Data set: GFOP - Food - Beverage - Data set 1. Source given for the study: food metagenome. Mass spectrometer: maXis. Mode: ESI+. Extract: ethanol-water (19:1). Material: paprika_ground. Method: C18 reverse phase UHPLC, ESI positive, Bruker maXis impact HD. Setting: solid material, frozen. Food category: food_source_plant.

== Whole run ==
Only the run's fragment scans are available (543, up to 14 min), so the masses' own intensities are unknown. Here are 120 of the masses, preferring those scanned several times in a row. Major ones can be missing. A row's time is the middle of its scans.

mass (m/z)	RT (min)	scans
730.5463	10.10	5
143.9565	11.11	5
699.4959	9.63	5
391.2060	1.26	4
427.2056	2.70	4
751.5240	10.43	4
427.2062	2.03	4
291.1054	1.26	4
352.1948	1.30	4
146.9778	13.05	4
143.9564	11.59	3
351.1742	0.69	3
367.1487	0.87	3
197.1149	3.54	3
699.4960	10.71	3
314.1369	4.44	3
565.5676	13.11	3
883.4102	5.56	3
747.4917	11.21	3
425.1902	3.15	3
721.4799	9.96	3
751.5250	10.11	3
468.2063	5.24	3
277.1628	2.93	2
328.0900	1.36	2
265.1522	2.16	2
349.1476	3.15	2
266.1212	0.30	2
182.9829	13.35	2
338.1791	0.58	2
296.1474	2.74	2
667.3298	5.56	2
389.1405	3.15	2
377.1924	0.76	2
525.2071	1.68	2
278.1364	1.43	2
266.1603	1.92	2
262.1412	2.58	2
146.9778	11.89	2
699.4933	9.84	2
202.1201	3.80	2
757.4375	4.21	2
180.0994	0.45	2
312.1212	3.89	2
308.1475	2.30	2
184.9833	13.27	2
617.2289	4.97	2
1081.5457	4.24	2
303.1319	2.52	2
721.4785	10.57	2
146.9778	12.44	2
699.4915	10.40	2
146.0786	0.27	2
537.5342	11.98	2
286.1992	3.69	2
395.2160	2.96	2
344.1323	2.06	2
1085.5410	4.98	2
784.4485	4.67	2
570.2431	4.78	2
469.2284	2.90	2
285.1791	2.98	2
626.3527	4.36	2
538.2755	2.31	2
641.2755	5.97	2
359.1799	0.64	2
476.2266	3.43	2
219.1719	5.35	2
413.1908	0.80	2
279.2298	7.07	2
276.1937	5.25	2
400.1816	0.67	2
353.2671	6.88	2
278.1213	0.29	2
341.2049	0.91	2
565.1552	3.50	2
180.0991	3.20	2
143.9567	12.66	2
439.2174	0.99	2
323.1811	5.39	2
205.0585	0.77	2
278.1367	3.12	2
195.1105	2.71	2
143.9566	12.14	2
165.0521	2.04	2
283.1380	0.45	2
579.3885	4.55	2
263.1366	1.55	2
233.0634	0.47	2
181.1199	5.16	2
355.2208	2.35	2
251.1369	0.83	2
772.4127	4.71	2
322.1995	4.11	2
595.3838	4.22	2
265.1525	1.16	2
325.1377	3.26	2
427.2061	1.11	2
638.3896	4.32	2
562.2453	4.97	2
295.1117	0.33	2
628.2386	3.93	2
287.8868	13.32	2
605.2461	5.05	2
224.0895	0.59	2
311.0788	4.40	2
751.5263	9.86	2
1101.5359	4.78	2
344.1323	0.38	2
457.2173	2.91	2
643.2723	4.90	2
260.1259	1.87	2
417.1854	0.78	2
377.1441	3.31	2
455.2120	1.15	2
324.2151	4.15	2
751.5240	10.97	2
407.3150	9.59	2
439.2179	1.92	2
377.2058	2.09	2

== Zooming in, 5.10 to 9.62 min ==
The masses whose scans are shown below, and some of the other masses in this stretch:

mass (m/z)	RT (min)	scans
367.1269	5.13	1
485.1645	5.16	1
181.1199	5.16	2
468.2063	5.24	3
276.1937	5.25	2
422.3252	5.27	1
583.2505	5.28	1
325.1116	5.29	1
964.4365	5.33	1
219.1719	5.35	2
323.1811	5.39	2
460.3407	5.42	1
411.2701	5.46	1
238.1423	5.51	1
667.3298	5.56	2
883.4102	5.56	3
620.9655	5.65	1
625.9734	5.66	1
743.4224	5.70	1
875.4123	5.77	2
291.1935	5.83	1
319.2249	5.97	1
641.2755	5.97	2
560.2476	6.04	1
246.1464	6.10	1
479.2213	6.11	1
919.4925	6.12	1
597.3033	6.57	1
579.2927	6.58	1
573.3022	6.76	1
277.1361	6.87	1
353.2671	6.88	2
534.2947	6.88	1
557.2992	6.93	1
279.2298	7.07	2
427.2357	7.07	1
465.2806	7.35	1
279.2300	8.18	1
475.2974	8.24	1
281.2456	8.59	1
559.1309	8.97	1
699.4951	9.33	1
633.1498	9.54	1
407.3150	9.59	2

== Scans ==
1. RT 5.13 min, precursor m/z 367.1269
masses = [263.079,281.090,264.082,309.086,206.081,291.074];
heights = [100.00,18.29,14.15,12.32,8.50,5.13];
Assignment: C20H19N2O5+; most likely C20H18N2O5 as [M+H]+. No structure assigned. Estimated probability 0.80. Likely class: Harmala alkaloids.
Annotated peaks: 309.086: C17H13N2O4+ loss of C3H6O; 291.074: C17H11N2O3+ loss of C3H8O2; 281.090: C16H13N2O3+ loss of C4H6O2; 263.079: C16H11N2O2+

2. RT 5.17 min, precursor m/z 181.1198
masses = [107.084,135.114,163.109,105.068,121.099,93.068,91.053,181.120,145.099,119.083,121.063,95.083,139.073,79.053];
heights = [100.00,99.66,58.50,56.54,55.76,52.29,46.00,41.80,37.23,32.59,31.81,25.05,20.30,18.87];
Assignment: The ion is C11H17O2+. Estimated probability 0.98. Likely class: Benzofurans. A better scan would help confirm this.
Annotated peaks: 181.120: C11H17O2+ (precursor); 163.109: C11H15O+ loss of H2O; 145.099: C11H13+ loss of 2 H2O; 139.073: C8H11O2+ loss of C3H6; 135.114: C10H15+ loss of CH2O2; 121.099: C9H13+ loss of C2H4O2; 121.063: C8H9O+ loss of C3H8O; 119.083: C9H11+ loss of C2H6O2; 107.084: C8H11+ loss of C3H6O2; 105.068: C8H9+ loss of C3H8O2; 95.083: C7H11+ loss of C4H6O2; 93.068: C7H9+ loss of C4H8O2; 91.053: C7H7+ loss of C4H10O2; 79.053: C6H7+

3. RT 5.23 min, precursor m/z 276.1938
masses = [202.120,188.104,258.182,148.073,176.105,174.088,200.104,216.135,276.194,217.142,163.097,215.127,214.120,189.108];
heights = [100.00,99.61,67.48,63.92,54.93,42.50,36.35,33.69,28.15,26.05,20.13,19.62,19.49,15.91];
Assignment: The ion is C17H26NO2+. Estimated probability 0.98.
Annotated peaks: 276.194: C17H26NO2+ (precursor); 258.182: C17H24NO+ loss of H2O; 216.135: C14H18NO+ loss of C3H8O; 214.120: C14H16NO+; 202.120: C13H16NO+ loss of C4H10O; 188.104: C12H14NO+ loss of C5H12O; 176.105: C11H14NO+; 174.088: C11H12NO+; 148.073: C9H10NO+

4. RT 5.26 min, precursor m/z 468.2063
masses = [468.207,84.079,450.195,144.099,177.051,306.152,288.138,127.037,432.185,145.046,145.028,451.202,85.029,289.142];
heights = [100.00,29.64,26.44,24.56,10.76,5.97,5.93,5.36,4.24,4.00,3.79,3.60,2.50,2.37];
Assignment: Best ion formula, uncertain: C19H34NO12+. Estimated probability 0.60.
Annotated peaks: 468.207: C19H34NO12+ (precursor); 450.195: C19H32NO11+ loss of H2O; 432.185: C19H30NO10+ loss of 2 H2O; 306.152: C13H24NO7+; 288.138: C13H22NO6+; 177.051: C10H9O3+; 145.028: C9H5O2+; 144.099: C7H14NO2+; 127.037: C6H7O3+; 85.029: C4H5O2+; 84.079: C5H10N+

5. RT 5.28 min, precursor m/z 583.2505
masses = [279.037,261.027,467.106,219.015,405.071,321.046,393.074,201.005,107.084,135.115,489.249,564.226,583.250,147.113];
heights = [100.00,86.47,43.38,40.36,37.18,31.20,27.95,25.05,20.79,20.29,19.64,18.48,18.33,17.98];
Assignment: No confident match or formula.

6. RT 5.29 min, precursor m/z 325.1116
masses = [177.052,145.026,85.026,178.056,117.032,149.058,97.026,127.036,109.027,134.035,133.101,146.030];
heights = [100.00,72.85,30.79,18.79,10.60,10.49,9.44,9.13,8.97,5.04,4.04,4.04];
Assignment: Ranked ion formulas (unconfirmed): C13H17N4O6+ 0.17.

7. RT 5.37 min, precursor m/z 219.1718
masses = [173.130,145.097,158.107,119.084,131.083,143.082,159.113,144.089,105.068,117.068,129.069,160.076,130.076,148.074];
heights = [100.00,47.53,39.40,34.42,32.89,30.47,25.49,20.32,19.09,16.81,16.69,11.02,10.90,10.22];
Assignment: The ion is C15H23O+. Estimated probability 0.99.
Annotated peaks: 173.130: C13H17+ loss of C2H6O; 159.113: C12H15+ loss of C3H8O; 131.083: C10H11+ loss of C5H12O; 119.084: C9H11+; 117.068: C9H9+; 105.068: C8H9+

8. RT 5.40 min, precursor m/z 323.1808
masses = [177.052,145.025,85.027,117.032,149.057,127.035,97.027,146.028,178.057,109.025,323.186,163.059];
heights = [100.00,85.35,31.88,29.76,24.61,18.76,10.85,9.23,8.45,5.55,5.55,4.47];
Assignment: Best ion formula, uncertain: C18H27O5+. Estimated probability 0.66.
Annotated peaks: 323.186: C18H27O5+ (precursor); 177.052: C10H9O3+; 163.059: C6H11O5+; 149.057: C9H9O2+; 145.025: C9H5O2+; 117.032: C8H5O+; 97.027: C5H5O2+; 85.027: C4H5O2+

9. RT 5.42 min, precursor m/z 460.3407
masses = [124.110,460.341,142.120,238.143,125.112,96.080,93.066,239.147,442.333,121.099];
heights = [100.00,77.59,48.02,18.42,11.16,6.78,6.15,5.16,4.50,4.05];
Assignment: The ion is C28H46NO4+. A better scan would help confirm this. Estimated probability 0.96.
Annotated peaks: 460.341: C28H46NO4+ (precursor); 238.143: C13H20NO3+; 142.120: C8H16NO+; 124.110: C8H14N+; 121.099: C9H13+; 96.080: C6H10N+

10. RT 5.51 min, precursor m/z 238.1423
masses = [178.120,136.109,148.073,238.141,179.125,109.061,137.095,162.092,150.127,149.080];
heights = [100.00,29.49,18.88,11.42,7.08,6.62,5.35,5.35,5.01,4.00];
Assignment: C13H20NO3+; most likely C13H19NO3 as [M+H]+. No structure assigned. Estimated probability 0.86.
Annotated peaks: 238.141: C13H20NO3+ (precursor); 178.120: C11H16NO+ loss of C2H4O2; 150.127: C10H16N+ loss of C3H4O3; 148.073: C9H10NO+ loss of C4H10O2; 137.095: C9H13O+

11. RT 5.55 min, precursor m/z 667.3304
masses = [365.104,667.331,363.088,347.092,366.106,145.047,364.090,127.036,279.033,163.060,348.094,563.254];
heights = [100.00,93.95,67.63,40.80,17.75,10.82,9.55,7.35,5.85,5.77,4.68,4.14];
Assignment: C32H52NaO13+; most likely C32H52O13 as [M+Na]+. No structure assigned. Estimated probability 0.95.
Annotated peaks: 667.331: C32H52NaO13+ (precursor); 279.033: C9H11O10+; 163.060: C6H11O5+

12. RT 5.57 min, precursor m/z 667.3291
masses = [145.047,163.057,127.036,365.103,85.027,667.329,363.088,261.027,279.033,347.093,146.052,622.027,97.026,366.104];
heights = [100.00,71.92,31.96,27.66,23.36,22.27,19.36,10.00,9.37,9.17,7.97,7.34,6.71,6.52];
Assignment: C32H52NaO13+; most likely C32H52O13 as [M+Na]+. No structure assigned. A better scan would help confirm this. Estimated probability 0.91.
Annotated peaks: 667.329: C32H52NaO13+ (precursor); 279.033: C9H11O10+; 163.057: C6H11O5+; 85.027: C4H5O2+

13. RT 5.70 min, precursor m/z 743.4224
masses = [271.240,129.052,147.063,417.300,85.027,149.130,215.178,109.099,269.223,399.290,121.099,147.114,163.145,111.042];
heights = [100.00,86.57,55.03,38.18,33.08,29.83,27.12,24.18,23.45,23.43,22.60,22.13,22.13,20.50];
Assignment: C38H63O14+; most likely C38H62O14 as [M+H]+. No structure assigned. Estimated probability 0.77. Likely class: Prenol lipids.
Annotated peaks: 417.300: C26H41O4+; 271.240: C20H31+; 269.223: C20H29+; 215.178: C16H23+; 163.145: C12H19+; 149.130: C11H17+; 147.114: C11H15+; 147.063: C6H11O4+; 129.052: C6H9O3+; 121.099: C9H13+; 111.042: C6H7O2+; 109.099: C8H13+; 85.027: C4H5O2+

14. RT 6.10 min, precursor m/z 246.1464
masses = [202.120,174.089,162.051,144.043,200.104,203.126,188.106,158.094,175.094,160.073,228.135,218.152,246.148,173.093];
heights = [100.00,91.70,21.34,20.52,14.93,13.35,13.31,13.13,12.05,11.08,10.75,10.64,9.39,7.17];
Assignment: C15H20NO2+; most likely C15H19NO2 as [M+H]+. No structure assigned. Estimated probability 0.82.
Annotated peaks: 246.148: C15H20NO2+ (precursor); 228.135: C15H18NO+ loss of H2O; 218.152: C14H20NO+ loss of CO; 202.120: C13H16NO+ loss of C2H4O; 200.104: C13H14NO+ loss of C2H6O; 188.106: C12H14NO+ loss of C3H6O; 174.089: C11H12NO+ loss of C4H8O; 173.093: C12H13O+ loss of C3H7NO; 160.073: C10H10NO+ loss of C5H10O; 158.094: C11H12N+ loss of C4H8O2; 144.043: C9H6NO+

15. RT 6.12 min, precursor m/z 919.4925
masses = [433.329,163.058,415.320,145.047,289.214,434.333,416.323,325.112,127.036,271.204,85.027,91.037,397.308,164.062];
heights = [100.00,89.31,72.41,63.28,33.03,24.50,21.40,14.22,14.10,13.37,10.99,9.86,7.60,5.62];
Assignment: Best ion formula, uncertain: C45H75O19+. Another ion of the same compound would help confirm this. Estimated probability 0.62.
Annotated peaks: 433.329: C27H45O4+; 415.320: C27H43O3+; 397.308: C27H41O2+; 325.112: C12H21O10+; 289.214: C19H29O2+; 271.204: C19H27O+; 163.058: C6H11O5+; 145.047: C6H9O4+; 127.036: C6H7O3+; 91.037: C3H7O3+; 85.027: C4H5O2+

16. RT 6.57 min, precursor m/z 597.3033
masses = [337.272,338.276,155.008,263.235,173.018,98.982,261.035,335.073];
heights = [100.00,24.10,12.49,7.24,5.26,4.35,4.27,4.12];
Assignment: A weak lead: LPI 18:2, C27H49O12P, [M+H]+. Estimated probability 0.67.
Annotated peaks: 337.272: C21H37O3+; 335.073: C9H20O11P+; 263.235: C18H31O+; 173.018: C3H10O6P+; 155.008: C3H8O5P+; 98.982: H4O4P+

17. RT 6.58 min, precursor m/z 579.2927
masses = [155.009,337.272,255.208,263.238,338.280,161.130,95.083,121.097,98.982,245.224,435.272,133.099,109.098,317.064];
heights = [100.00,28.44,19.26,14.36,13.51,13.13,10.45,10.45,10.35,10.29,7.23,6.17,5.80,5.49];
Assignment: Best ion formula, uncertain: C27H48O11P+. Estimated probability 0.80. Likely class: Glycerophospholipids.
Annotated peaks: 435.272: C25H39O6+; 337.272: C21H37O3+; 317.064: C16H13O7+; 255.208: C19H27+; 245.224: C18H29+; 161.130: C12H17+; 155.009: C3H8O5P+; 133.099: C10H13+; 98.982: H4O4P+; 95.083: C7H11+

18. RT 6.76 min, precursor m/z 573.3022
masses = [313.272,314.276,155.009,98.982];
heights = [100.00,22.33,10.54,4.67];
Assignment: Likely the lipid LPI 16:0 (C25H49O12P, [M+H]+). Estimated probability 0.90.
Annotated peaks: 313.272: C19H37O3+; 98.982: H4O4P+

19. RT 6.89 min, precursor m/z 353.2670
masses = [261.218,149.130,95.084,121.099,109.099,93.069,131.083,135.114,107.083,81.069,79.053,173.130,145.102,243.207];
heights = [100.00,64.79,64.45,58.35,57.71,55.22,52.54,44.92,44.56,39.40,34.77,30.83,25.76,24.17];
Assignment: C21H37O4+; most likely C21H36O4 as [M+H]+. No structure assigned. Estimated probability 0.97. Likely class: Fatty Acyls.
Annotated peaks: 261.218: C18H29O+ loss of C3H8O3; 243.207: C18H27+; 173.130: C13H17+; 149.130: C11H17+; 135.114: C10H15+; 131.083: C10H11+; 121.099: C9H13+; 109.099: C8H13+; 107.083: C8H11+; 95.084: C7H11+; 93.069: C7H9+; 81.069: C6H9+; 79.053: C6H7+

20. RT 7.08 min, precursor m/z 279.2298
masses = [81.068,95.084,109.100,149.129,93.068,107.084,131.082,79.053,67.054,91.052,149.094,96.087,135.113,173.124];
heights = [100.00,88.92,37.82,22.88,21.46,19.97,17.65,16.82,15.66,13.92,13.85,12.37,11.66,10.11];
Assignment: The ion is C18H31O2+. Estimated probability 1.00. Likely class: Fatty Acyls.
Annotated peaks: 149.094: C10H13O+; 109.100: C8H13+; 107.084: C8H11+; 95.084: C7H11+; 93.068: C7H9+; 91.052: C7H7+; 81.068: C6H9+; 79.053: C6H7+; 67.054: C5H7+

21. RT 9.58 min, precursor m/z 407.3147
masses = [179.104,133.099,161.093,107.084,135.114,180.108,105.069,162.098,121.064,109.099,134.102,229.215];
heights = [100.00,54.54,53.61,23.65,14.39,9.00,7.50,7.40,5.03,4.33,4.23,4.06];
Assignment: C25H43O4+; most likely C25H42O4 as [M+H]+. No structure assigned. Estimated probability 0.92.
Chance of each structure for C25H42O4 [M+H]+: CCCCCCCCCCCCCC(=O)OC1CC(C)(C)C2=CC(=O)OC2(C)C1 (in silico): 0.21; other: 0.79
Annotated peaks: 229.215: C14H29O2+; 179.104: C11H15O2+; 161.093: C11H13O+; 135.114: C10H15+; 133.099: C10H13+; 121.064: C8H9O+; 109.099: C8H13+; 107.084: C8H11+; 105.069: C8H9+

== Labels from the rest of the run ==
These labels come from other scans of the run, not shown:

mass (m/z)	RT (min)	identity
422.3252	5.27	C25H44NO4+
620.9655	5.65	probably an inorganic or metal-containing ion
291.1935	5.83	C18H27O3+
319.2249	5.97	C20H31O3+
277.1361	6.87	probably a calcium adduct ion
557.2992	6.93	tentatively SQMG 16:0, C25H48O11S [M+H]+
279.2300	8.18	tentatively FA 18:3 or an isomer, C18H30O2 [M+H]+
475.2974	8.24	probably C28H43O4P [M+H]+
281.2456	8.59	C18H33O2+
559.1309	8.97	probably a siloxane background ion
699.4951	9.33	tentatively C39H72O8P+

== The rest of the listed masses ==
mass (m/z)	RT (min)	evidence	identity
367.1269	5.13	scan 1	probably C20H18N2O5 [M+H]+
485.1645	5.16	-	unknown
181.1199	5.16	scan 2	probably C11H17O2+
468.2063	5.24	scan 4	tentatively C19H34NO12+
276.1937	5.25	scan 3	C17H26NO2+
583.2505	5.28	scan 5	unknown
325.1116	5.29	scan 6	unknown
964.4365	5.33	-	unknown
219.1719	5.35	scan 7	C15H23O+
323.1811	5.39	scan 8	tentatively C18H27O5+
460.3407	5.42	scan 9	probably C28H46NO4+
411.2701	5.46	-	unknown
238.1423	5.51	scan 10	probably C13H19NO3 [M+H]+
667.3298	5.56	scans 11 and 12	probably C32H52O13 [M+Na]+
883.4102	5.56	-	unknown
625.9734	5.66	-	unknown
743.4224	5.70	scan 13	probably C38H62O14 [M+H]+
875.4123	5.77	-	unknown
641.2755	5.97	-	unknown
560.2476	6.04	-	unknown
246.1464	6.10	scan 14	probably C15H19NO2 [M+H]+
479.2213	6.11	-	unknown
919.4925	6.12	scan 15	tentatively C45H75O19+
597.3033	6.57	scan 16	tentatively LPI 18:2, C27H49O12P [M+H]+
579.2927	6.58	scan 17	tentatively C27H48O11P+
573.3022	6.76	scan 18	likely LPI 16:0, C25H49O12P [M+H]+
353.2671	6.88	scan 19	probably C21H36O4 [M+H]+
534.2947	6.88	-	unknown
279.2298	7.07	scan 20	C18H31O2+
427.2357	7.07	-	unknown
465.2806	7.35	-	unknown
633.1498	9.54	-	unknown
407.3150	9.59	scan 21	probably C25H42O4 [M+H]+